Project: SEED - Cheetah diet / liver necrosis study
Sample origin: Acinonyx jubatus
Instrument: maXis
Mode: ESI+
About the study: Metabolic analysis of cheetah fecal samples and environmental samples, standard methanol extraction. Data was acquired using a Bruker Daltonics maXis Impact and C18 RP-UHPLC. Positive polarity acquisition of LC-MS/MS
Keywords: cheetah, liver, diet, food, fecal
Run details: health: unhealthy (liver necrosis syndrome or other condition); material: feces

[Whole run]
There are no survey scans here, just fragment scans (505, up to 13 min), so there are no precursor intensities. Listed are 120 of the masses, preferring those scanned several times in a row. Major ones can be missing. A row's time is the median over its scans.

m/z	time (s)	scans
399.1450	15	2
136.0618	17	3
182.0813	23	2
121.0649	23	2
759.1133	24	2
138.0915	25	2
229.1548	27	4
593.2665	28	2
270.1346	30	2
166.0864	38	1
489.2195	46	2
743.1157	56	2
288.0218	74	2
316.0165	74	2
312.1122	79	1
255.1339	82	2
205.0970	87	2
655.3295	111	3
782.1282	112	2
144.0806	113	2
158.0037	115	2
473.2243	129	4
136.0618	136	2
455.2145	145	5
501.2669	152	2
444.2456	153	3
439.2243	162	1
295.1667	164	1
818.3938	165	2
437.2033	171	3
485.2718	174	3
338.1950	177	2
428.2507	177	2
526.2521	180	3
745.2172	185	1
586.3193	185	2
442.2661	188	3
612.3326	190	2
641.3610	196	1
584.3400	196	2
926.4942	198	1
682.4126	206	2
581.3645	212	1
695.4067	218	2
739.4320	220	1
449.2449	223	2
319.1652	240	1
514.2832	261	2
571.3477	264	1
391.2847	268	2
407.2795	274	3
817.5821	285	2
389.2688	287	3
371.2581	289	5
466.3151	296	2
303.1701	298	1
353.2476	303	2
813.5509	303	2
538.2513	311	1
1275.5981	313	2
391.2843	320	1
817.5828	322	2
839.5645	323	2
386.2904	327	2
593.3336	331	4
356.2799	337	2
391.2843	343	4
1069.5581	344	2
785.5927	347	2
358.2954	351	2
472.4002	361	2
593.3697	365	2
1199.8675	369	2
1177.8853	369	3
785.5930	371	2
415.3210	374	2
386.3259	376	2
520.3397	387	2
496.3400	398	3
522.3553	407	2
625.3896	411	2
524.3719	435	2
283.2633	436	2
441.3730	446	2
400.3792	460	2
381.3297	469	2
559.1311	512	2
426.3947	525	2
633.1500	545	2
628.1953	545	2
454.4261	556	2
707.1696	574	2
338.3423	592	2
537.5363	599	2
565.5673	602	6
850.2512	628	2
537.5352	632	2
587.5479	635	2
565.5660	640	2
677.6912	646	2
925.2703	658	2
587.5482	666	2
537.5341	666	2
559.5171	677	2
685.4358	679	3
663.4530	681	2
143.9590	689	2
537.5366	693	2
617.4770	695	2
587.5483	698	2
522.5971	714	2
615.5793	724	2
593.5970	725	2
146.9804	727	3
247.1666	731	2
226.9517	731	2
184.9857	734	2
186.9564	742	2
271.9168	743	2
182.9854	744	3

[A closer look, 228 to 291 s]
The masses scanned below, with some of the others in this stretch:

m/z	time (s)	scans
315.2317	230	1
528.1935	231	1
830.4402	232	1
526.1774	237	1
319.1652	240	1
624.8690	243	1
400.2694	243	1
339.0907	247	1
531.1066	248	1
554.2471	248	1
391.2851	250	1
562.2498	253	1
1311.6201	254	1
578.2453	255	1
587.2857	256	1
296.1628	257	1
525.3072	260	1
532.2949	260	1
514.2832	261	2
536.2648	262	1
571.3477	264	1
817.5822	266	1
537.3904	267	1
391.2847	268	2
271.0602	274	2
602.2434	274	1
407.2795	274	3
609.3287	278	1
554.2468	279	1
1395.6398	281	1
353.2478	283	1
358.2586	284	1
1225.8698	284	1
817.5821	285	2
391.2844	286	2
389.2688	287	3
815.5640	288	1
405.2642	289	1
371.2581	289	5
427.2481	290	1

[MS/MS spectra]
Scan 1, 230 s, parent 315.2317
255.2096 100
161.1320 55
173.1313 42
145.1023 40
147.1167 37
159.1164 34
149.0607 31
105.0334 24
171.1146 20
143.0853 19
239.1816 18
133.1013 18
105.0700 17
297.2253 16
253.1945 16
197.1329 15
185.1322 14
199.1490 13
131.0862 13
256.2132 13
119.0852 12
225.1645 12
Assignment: Composition C21H31O2+; not identified further. Confidence 1.00. Likely class: Steroids and steroid derivatives.
Annotated peaks: 105.0334 C7H5O+; 105.0700 C8H9+; 119.0852 C9H11+; 131.0862 C10H11+; 133.1013 C10H13+; 143.0853 C11H11+; 145.1023 C11H13+; 147.1167 C11H15+; 149.0607 C9H9O2+; 159.1164 C12H15+; 161.1320 C12H17+; 185.1322 C14H17+; 197.1329 C15H17+; 199.1490 C15H19+; 225.1645 C17H21+; 253.1945 C19H25+

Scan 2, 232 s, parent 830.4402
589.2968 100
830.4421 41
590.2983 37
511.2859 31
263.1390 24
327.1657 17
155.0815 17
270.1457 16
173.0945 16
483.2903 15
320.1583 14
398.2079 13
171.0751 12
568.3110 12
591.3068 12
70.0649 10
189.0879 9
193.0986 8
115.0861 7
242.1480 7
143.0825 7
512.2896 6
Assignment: Fragments with one fitting formula: 155.0815 C7H11N2O2+, 115.0861 C5H11N2O+, 70.0649 C4H8N+.

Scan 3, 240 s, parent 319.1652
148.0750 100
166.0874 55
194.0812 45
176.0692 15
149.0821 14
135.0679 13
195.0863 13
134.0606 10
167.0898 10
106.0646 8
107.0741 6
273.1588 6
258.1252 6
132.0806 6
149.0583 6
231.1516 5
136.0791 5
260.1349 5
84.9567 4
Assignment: Best ion formula, uncertain: C17H23N2O4+. This scan alone may not settle the call. Confidence 0.70.
Annotated peaks: 106.0646 C7H8N+; 132.0806 C9H10N+; 134.0606 C8H8NO+; 135.0679 C8H9NO+•; 148.0750 C9H10NO+; 166.0874 C9H12NO2+; 194.0812 C10H12NO3+

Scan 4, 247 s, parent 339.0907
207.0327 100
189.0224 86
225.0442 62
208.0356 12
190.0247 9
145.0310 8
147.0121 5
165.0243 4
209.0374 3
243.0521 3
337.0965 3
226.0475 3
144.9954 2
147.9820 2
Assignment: Likely siloxane background ion. Confidence 0.95.

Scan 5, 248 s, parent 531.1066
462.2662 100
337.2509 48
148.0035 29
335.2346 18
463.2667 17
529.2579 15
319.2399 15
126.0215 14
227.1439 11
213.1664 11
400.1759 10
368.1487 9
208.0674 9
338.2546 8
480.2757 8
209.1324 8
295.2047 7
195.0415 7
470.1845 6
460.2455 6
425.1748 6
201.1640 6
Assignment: Composition C30H20NaO8+; not identified further. This scan alone may not settle the call. Some main peaks are unassigned, so the spectrum may be mixed.

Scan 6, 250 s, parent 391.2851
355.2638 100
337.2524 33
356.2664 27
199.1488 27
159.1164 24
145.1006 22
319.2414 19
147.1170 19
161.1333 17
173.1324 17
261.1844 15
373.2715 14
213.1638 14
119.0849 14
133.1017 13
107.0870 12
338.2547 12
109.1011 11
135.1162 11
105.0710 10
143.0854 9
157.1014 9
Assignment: C24H40O5, seen as [M+H-H2O]+. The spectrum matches cholic acid, C1(O)CC2C(C(O)CC3CC(O)CCC32C)C2CCC(C(C)CCC(=O)O)C12C (MSI level 2). The spectrum does not separate it from 3a,4b,7a-trihydroxy-5b-cholanoic acid (CC(CCC(=O)O)C1CCC2C3C(O)CC4C(O)C(O)CCC4(C)C3CCC12C). (Lipids and lipid-like molecules > Steroids and steroid derivatives).
Annotated peaks: 109.1011 C8H13+; 119.0849 C9H11+; 133.1017 C10H13+; 135.1162 C10H15+; 143.0854 C11H11+; 145.1006 C11H13+; 147.1170 C11H15+; 157.1014 C12H13+; 159.1164 C12H15+; 161.1333 C12H17+; 173.1324 C13H17+; 199.1488 C15H19+; 213.1638 C16H21+; 261.1844 C17H25O2+; 319.2414 C24H31+; 337.2524 C24H33O+; 355.2638 C24H35O2+

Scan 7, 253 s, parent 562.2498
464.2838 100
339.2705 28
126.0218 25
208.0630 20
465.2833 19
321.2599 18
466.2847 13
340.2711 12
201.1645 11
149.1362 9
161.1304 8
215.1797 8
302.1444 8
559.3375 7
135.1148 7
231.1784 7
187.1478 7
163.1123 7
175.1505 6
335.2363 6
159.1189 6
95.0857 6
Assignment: Tentatively taurodeoxycholic acid 3-sulfate, CC(CCC(=O)NCCS(=O)(=O)O)C1CCC2C3CCC4CC(OS(=O)(=O)O)CCC4(C)C3CC(O)C12C or a related isomer (C26H45NO9S2, [M+H-H2O]+). Confidence 0.64. Likely class: Steroids and steroid derivatives.
Chance of each structure for C26H45NO9S2 [M+H-H2O]+: taurodeoxycholic acid 3-sulfate, CC(CCC(=O)NCCS(=O)(=O)O)C1CCC2C3CCC4CC(OS(=O)(=O)O)CCC4(C)C3CC(O)C12C (0.17); Taurochenodeoxycholic acid 3-sulfate, CC(CCC(=O)NCCS(=O)(=O)O)C1CCC2C3C(O)CC4CC(OS(=O)(=O)O)CCC4(C)C3CCC12C (0.05); something else (0.78)
Annotated peaks: 95.0857 C7H11+; 126.0218 C2H8NO3S+; 163.1123 C11H15O+; 187.1478 C14H19+; 201.1645 C15H21+; 215.1797 C16H23+; 231.1784 C13H27OS+; 335.2363 C24H31O+; 464.2838 C26H42NO4S+; 465.2833 C26H41O7+

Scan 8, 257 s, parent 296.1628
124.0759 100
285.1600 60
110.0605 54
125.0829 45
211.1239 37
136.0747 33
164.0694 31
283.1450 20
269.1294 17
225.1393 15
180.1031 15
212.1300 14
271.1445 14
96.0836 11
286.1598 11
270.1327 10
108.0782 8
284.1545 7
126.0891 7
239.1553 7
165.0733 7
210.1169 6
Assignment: Fragments with one fitting formula: 124.0759 C7H10NO+, 110.0605 C6H8NO+.

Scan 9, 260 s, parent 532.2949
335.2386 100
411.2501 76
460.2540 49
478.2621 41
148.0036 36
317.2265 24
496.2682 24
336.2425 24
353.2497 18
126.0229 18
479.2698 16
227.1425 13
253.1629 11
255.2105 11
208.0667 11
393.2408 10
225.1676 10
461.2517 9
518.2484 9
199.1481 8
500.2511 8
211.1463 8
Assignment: Best ion formula, uncertain: C26H46NO8S+. Confidence 0.57.
Annotated peaks: 126.0229 C2H8NO3S+; 199.1481 C15H19+; 225.1676 C14H25S+; 227.1425 C16H19O+; 253.1629 C15H25OS+; 255.2105 C19H27+; 317.2265 C24H29+; 335.2386 C24H31O+; 460.2540 C26H38NO4S+; 478.2621 C26H40NO5S+

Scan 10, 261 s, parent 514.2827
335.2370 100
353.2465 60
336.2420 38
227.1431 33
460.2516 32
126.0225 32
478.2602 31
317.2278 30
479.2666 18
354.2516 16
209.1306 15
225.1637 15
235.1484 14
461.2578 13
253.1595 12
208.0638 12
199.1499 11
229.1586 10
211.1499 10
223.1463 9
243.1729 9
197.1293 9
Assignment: Tentatively 7-oxo-taurodeoxycholate, CC(CCC(=O)NCCS(=O)(=O)O)C1CCC2C3C(=O)CC4CC(O)CCC4(C)C3CC(O)C12C (C26H43NO7S, [M+H]+). Confidence 0.69. Likely class: Steroids and steroid derivatives.
Chance of each structure for C26H43NO7S [M+H]+: 7-oxo-taurodeoxycholate, CC(CCC(=O)NCCS(=O)(=O)O)C1CCC2C3C(=O)CC4CC(O)CCC4(C)C3CC(O)C12C (0.69); something else (0.31)
Annotated peaks: 126.0225 C2H8NO3S+; 208.0638 C7H14NO4S+; 225.1637 C17H21+; 227.1431 C16H19O+; 229.1586 C16H21O+; 235.1484 C18H19+; 253.1595 C18H21O+; 317.2278 C24H29+; 335.2370 C24H31O+; 353.2465 C24H33O2+; 460.2516 C26H38NO4S+

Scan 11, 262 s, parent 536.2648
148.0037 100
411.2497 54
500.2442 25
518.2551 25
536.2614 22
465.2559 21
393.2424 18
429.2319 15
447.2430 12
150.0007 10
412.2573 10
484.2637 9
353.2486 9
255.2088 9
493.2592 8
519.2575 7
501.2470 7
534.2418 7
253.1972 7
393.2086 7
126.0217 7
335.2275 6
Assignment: Elutes with scan 10, and together they fit one molecule, C26H43NO7S, as [M+H]+ there and [M+Na]+ here. That would make the ion C26H43NNaO7S+.
Annotated peaks: 126.0217 C2H8NO3S+; 253.1972 C14H30NaS+; 393.2424 C21H38NaO3S+; 411.2497 C24H36NaO4+; 429.2319 C22H37O6S+; 447.2430 C22H39O7S+; 465.2559 C25H39NO5S+•; 493.2592 C25H42NaO6S+; 518.2551 C26H41NNaO6S+; 536.2614 precursor

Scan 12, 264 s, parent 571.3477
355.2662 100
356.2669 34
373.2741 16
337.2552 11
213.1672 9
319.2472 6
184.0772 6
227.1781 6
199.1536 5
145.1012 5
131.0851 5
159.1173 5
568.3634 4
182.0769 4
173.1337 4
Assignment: Composition C30H51O10+; not identified further.

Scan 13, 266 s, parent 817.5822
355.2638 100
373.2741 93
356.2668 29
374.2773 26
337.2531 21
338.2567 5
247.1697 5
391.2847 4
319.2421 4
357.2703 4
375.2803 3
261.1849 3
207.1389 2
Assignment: Composition C48H81O10+; not identified further. Confidence 1.00. Likely class: Steroids and steroid derivatives.
Annotated peaks: 247.1697 C16H23O2+; 337.2531 C24H33O+; 355.2638 C24H35O2+; 373.2741 C24H37O3+; 391.2847 C24H39O4+

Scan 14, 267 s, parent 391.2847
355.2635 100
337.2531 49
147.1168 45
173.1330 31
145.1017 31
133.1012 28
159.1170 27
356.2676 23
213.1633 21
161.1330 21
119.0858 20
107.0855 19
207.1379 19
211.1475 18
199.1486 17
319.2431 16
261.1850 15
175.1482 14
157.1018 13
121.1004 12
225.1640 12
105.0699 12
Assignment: [M+H-H2O]+ of cholic acid (C24H40O5); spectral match. CC(CCC(=O)O)C1CCC2C3C(O)CC4CC(O)CCC4(C)C3CC(O)C12C Alternative with the same formula: 3a,4b,7a-trihydroxy-5b-cholanoic acid (CC(CCC(=O)O)C1CCC2C3C(O)CC4C(O)C(O)CCC4(C)C3CCC12C). Class: Lipids and lipid-like molecules > Steroids and steroid derivatives.
Annotated peaks: 105.0699 C8H9+; 107.0855 C8H11+; 119.0858 C9H11+; 121.1004 C9H13+; 133.1012 C10H13+; 145.1017 C11H13+; 147.1168 C11H15+; 157.1018 C12H13+; 159.1170 C12H15+; 161.1330 C12H17+; 173.1330 C13H17+; 175.1482 C13H19+; 199.1486 C15H19+; 207.1379 C13H19O2+; 211.1475 C16H19+; 213.1633 C16H21+; 261.1850 C17H25O2+; 319.2431 C24H31+; 337.2531 C24H33O+; 355.2635 C24H35O2+

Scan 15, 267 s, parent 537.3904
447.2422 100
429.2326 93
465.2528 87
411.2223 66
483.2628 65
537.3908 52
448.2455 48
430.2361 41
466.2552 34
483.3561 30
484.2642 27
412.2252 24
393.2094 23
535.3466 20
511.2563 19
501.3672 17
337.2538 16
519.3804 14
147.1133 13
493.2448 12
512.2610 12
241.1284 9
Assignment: C30H53N2O6+; most likely C30H52N2O6 as [M+H]+. No structure assigned. Some main peaks are unassigned, so the spectrum may be mixed.

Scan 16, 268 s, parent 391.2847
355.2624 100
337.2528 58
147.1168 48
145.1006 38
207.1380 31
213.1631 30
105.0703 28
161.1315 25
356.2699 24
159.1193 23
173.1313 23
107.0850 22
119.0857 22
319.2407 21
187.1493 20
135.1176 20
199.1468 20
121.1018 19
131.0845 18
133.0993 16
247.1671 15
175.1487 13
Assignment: Composition C24H39O4+; not identified further. Confidence 1.00. Likely class: Steroids and steroid derivatives.
Annotated peaks: 105.0703 C8H9+; 107.0850 C8H11+; 119.0857 C9H11+; 121.1018 C9H13+; 135.1176 C10H15+; 145.1006 C11H13+; 147.1168 C11H15+; 175.1487 C13H19+; 207.1380 C13H19O2+; 213.1631 C16H21+; 337.2528 C24H33O+; 355.2624 C24H35O2+; 356.2699 C24H36O2+•

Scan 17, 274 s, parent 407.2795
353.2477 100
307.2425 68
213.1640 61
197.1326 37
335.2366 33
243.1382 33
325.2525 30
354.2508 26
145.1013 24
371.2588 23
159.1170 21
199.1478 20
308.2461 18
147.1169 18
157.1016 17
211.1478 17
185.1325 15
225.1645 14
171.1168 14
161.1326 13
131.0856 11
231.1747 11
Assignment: Neutral formula C24H38O5 ([M+H]+); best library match 3-alpha-7-beta-12-keto, SMILES CC(CCC(=O)O)C1CCC2C3C(O)CC4CC(O)CCC4(C)C3CC(=O)C12C. No standard was run, so an isomer is possible. Compound class: Steroids and steroid derivatives.
Annotated peaks: 131.0856 C10H11+; 145.1013 C11H13+; 147.1169 C11H15+; 157.1016 C12H13+; 159.1170 C12H15+; 161.1326 C12H17+; 171.1168 C13H15+; 185.1325 C14H17+; 197.1326 C15H17+; 199.1478 C15H19+; 211.1478 C16H19+; 213.1640 C16H21+; 231.1747 C16H23O+; 307.2425 C23H31+; 325.2525 C23H33O+; 335.2366 C24H31O+; 353.2477 C24H33O2+; 371.2588 C24H35O3+

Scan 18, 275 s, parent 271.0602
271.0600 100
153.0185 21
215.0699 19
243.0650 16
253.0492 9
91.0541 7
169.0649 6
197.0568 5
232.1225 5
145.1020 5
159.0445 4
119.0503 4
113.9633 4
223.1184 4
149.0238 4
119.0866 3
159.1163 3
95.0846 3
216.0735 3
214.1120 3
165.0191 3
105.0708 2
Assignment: Composition C15H11O5+; not identified further. Confidence 1.00.
Annotated peaks: 91.0541 C7H7+; 119.0503 C8H7O+; 149.0238 C8H5O3+; 153.0185 C7H5O4+; 159.0445 C10H7O2+; 165.0191 C8H5O4+; 169.0649 C12H9O+; 215.0699 C13H11O3+; 243.0650 C14H11O4+; 253.0492 C15H9O4+; 271.0600 precursor

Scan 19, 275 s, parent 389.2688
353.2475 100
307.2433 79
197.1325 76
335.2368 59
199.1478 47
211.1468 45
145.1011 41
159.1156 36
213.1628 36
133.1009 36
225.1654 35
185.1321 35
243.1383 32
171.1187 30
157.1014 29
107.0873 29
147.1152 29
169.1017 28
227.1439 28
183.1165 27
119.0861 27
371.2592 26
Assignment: 3-alpha-7-beta-12-keto, C24H38O5, [M+H-H2O]+, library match (level 2). SMILES CC(CCC(=O)O)C1CCC2C3C(O)CC4CC(O)CCC4(C)C3CC(=O)C12C. Belongs to Lipids and lipid-like molecules / Steroids and steroid derivatives.
Annotated peaks: 119.0861 C9H11+; 133.1009 C10H13+; 145.1011 C11H13+; 157.1014 C12H13+; 169.1017 C13H13+; 183.1165 C14H15+; 185.1321 C14H17+; 197.1325 C15H17+; 199.1478 C15H19+; 227.1439 C16H19O+; 243.1383 C16H19O2+; 307.2433 C23H31+; 335.2368 C24H31O+; 353.2475 C24H33O2+; 371.2592 C24H35O3+

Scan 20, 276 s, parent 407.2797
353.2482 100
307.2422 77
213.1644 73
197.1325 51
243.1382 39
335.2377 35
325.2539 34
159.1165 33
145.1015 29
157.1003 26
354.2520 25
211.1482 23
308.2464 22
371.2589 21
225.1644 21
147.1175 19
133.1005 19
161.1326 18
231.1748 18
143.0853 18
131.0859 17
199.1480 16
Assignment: [M+H]+, C24H38O5, C1CC(O)CC2CC(O)C3C(CC(=O)C4(C)C(C(C)CCC(=O)O)CCC34)C12C, 3-alpha-7-beta-12-keto [level 2] Stereochemistry is not determined. Class: Lipids and lipid-like molecules / Steroids and steroid derivatives.
Annotated peaks: 131.0859 C10H11+; 133.1005 C10H13+; 143.0853 C11H11+; 145.1015 C11H13+; 147.1175 C11H15+; 159.1165 C12H15+; 161.1326 C12H17+; 197.1325 C15H17+; 199.1480 C15H19+; 211.1482 C16H19+; 213.1644 C16H21+; 231.1748 C16H23O+; 307.2422 C23H31+; 325.2539 C23H33O+; 335.2377 C24H31O+; 353.2482 C24H33O2+; 371.2589 C24H35O3+

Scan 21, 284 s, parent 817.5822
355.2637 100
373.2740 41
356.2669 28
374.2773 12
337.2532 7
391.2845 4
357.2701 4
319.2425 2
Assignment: Composition C48H81O10+; not identified further. Confidence 1.00. Likely class: Steroids and steroid derivatives.
Annotated peaks: 337.2532 C24H33O+; 355.2637 C24H35O2+; 373.2740 C24H37O3+

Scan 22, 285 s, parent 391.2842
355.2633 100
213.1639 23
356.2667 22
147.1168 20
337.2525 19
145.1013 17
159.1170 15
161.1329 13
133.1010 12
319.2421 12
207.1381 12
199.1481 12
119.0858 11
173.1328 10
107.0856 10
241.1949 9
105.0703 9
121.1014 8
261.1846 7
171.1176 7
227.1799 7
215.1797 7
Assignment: Composition C24H39O4+; not identified further. Confidence 1.00. Likely class: Steroids and steroid derivatives.
Annotated peaks: 105.0703 C8H9+; 107.0856 C8H11+; 119.0858 C9H11+; 121.1014 C9H13+; 133.1010 C10H13+; 145.1013 C11H13+; 147.1168 C11H15+; 159.1170 C12H15+; 161.1329 C12H17+; 171.1176 C13H15+; 173.1328 C13H17+; 199.1481 C15H19+; 207.1381 C13H19O2+; 213.1639 C16H21+; 215.1797 C16H23+; 227.1799 C17H23+; 241.1949 C18H25+; 261.1846 C17H25O2+; 319.2421 C24H31+; 337.2525 C24H33O+; 355.2633 C24H35O2+

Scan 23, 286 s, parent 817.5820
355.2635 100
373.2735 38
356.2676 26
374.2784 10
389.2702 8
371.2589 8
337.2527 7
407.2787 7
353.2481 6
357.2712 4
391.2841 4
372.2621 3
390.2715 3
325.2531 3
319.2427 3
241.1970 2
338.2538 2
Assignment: Composition C48H81O10+; not identified further. Confidence 1.00. Likely class: Steroids and steroid derivatives.
Annotated peaks: 337.2527 C24H33O+; 353.2481 C24H33O2+; 355.2635 C24H35O2+; 371.2589 C24H35O3+; 373.2735 C24H37O3+; 389.2702 C24H37O4+; 407.2787 C24H39O5+

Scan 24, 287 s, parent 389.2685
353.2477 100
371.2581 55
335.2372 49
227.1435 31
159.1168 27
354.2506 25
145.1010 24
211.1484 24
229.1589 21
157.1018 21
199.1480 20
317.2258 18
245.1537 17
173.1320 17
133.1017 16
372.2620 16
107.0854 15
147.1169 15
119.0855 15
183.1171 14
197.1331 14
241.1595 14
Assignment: Composition C24H37O4+; not identified further. Confidence 1.00. Likely class: Steroids and steroid derivatives.
Annotated peaks: 107.0854 C8H11+; 119.0855 C9H11+; 133.1017 C10H13+; 145.1010 C11H13+; 147.1169 C11H15+; 157.1018 C12H13+; 159.1168 C12H15+; 173.1320 C13H17+; 183.1171 C14H15+; 197.1331 C15H17+; 199.1480 C15H19+; 211.1484 C16H19+; 227.1435 C16H19O+; 229.1589 C16H21O+; 241.1595 C17H21O+; 245.1537 C16H21O2+; 317.2258 C24H29+; 335.2372 C24H31O+; 353.2477 C24H33O2+; 371.2581 C24H35O3+

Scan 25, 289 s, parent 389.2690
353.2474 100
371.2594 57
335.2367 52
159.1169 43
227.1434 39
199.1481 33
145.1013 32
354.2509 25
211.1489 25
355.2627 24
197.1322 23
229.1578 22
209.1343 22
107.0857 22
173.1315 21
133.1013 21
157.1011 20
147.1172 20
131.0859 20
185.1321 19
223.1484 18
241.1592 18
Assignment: Composition C24H37O4+; not identified further. Confidence 1.00. Likely class: Steroids and steroid derivatives.
Annotated peaks: 107.0857 C8H11+; 131.0859 C10H11+; 133.1013 C10H13+; 145.1013 C11H13+; 147.1172 C11H15+; 157.1011 C12H13+; 159.1169 C12H15+; 185.1321 C14H17+; 197.1322 C15H17+; 199.1481 C15H19+; 211.1489 C16H19+; 227.1434 C16H19O+; 241.1592 C17H21O+; 335.2367 C24H31O+; 353.2474 C24H33O2+; 371.2594 C24H35O3+

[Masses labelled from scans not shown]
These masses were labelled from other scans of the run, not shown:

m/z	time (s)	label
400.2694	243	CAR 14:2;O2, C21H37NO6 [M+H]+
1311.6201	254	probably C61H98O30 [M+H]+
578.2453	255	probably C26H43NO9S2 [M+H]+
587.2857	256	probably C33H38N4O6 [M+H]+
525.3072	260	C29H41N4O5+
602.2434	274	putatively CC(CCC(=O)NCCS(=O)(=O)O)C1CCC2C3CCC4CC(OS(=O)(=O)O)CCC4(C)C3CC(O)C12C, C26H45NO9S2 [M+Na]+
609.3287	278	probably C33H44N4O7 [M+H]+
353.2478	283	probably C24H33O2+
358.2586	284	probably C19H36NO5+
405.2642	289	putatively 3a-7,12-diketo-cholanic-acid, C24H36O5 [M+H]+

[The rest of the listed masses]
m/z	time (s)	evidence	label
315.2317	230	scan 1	C21H31O2+
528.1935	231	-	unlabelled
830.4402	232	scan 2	unlabelled
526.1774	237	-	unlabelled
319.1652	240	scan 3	tentatively C17H23N2O4+
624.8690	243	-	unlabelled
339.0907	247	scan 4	probably a siloxane background ion
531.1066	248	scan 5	probably C30H20NaO8+ (the spectrum may be mixed)
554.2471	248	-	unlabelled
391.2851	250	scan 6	putatively cholic acid or an isomer, C24H40O5 [M+H-H2O]+
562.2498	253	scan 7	tentatively taurodeoxycholic acid 3-sulfate or an isomer, C26H45NO9S2 [M+H-H2O]+
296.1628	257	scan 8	unlabelled
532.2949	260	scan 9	tentatively C26H46NO8S+
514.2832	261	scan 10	tentatively 7-oxo-taurodeoxycholate, C26H43NO7S [M+H]+
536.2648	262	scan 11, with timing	probably [M+Na]+ of the molecule that gives 514.2832 (tentatively 7-oxo-taurodeoxycholate)
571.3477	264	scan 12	probably C30H51O10+
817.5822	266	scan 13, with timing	probably [2M+H]+ of the molecule that gives 391.2847 (putatively cholic acid or an isomer)
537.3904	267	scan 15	probably C30H52N2O6 [M+H]+ (the spectrum may be mixed)
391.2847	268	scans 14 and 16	putatively cholic acid or an isomer, C24H40O5 [M+H-H2O]+
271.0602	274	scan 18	C15H11O5+
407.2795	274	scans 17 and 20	putatively 3-alpha-7-beta-12-keto, C24H38O5 [M+H]+
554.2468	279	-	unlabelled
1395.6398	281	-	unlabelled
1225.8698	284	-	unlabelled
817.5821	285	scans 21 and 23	C48H81O10+
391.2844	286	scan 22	C24H39O4+
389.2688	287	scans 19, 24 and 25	putatively 3-alpha-7-beta-12-keto, C24H38O5 [M+H-H2O]+
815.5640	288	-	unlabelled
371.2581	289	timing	probably [M+H-2H2O]+ of the molecule that gives 389.2688 (putatively 3-alpha-7-beta-12-keto)
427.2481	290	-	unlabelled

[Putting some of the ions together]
- At 261 s, 2 masses probably come from one molecule, tentatively 7-oxo-taurodeoxycholate (C26H43NO7S): 514.2832 [M+H]+ and 536.2648 [M+Na]+.
- At 268 s, 2 masses probably come from one molecule, putatively cholic acid or an isomer (C24H40O5): 391.2847 [M+H-H2O]+ and 817.5822 [2M+H]+.
- At 287 s, 2 masses probably come from one molecule, putatively 3-alpha-7-beta-12-keto (C24H38O5): 389.2688 [M+H-H2O]+ and 371.2581 [M+H-2H2O]+.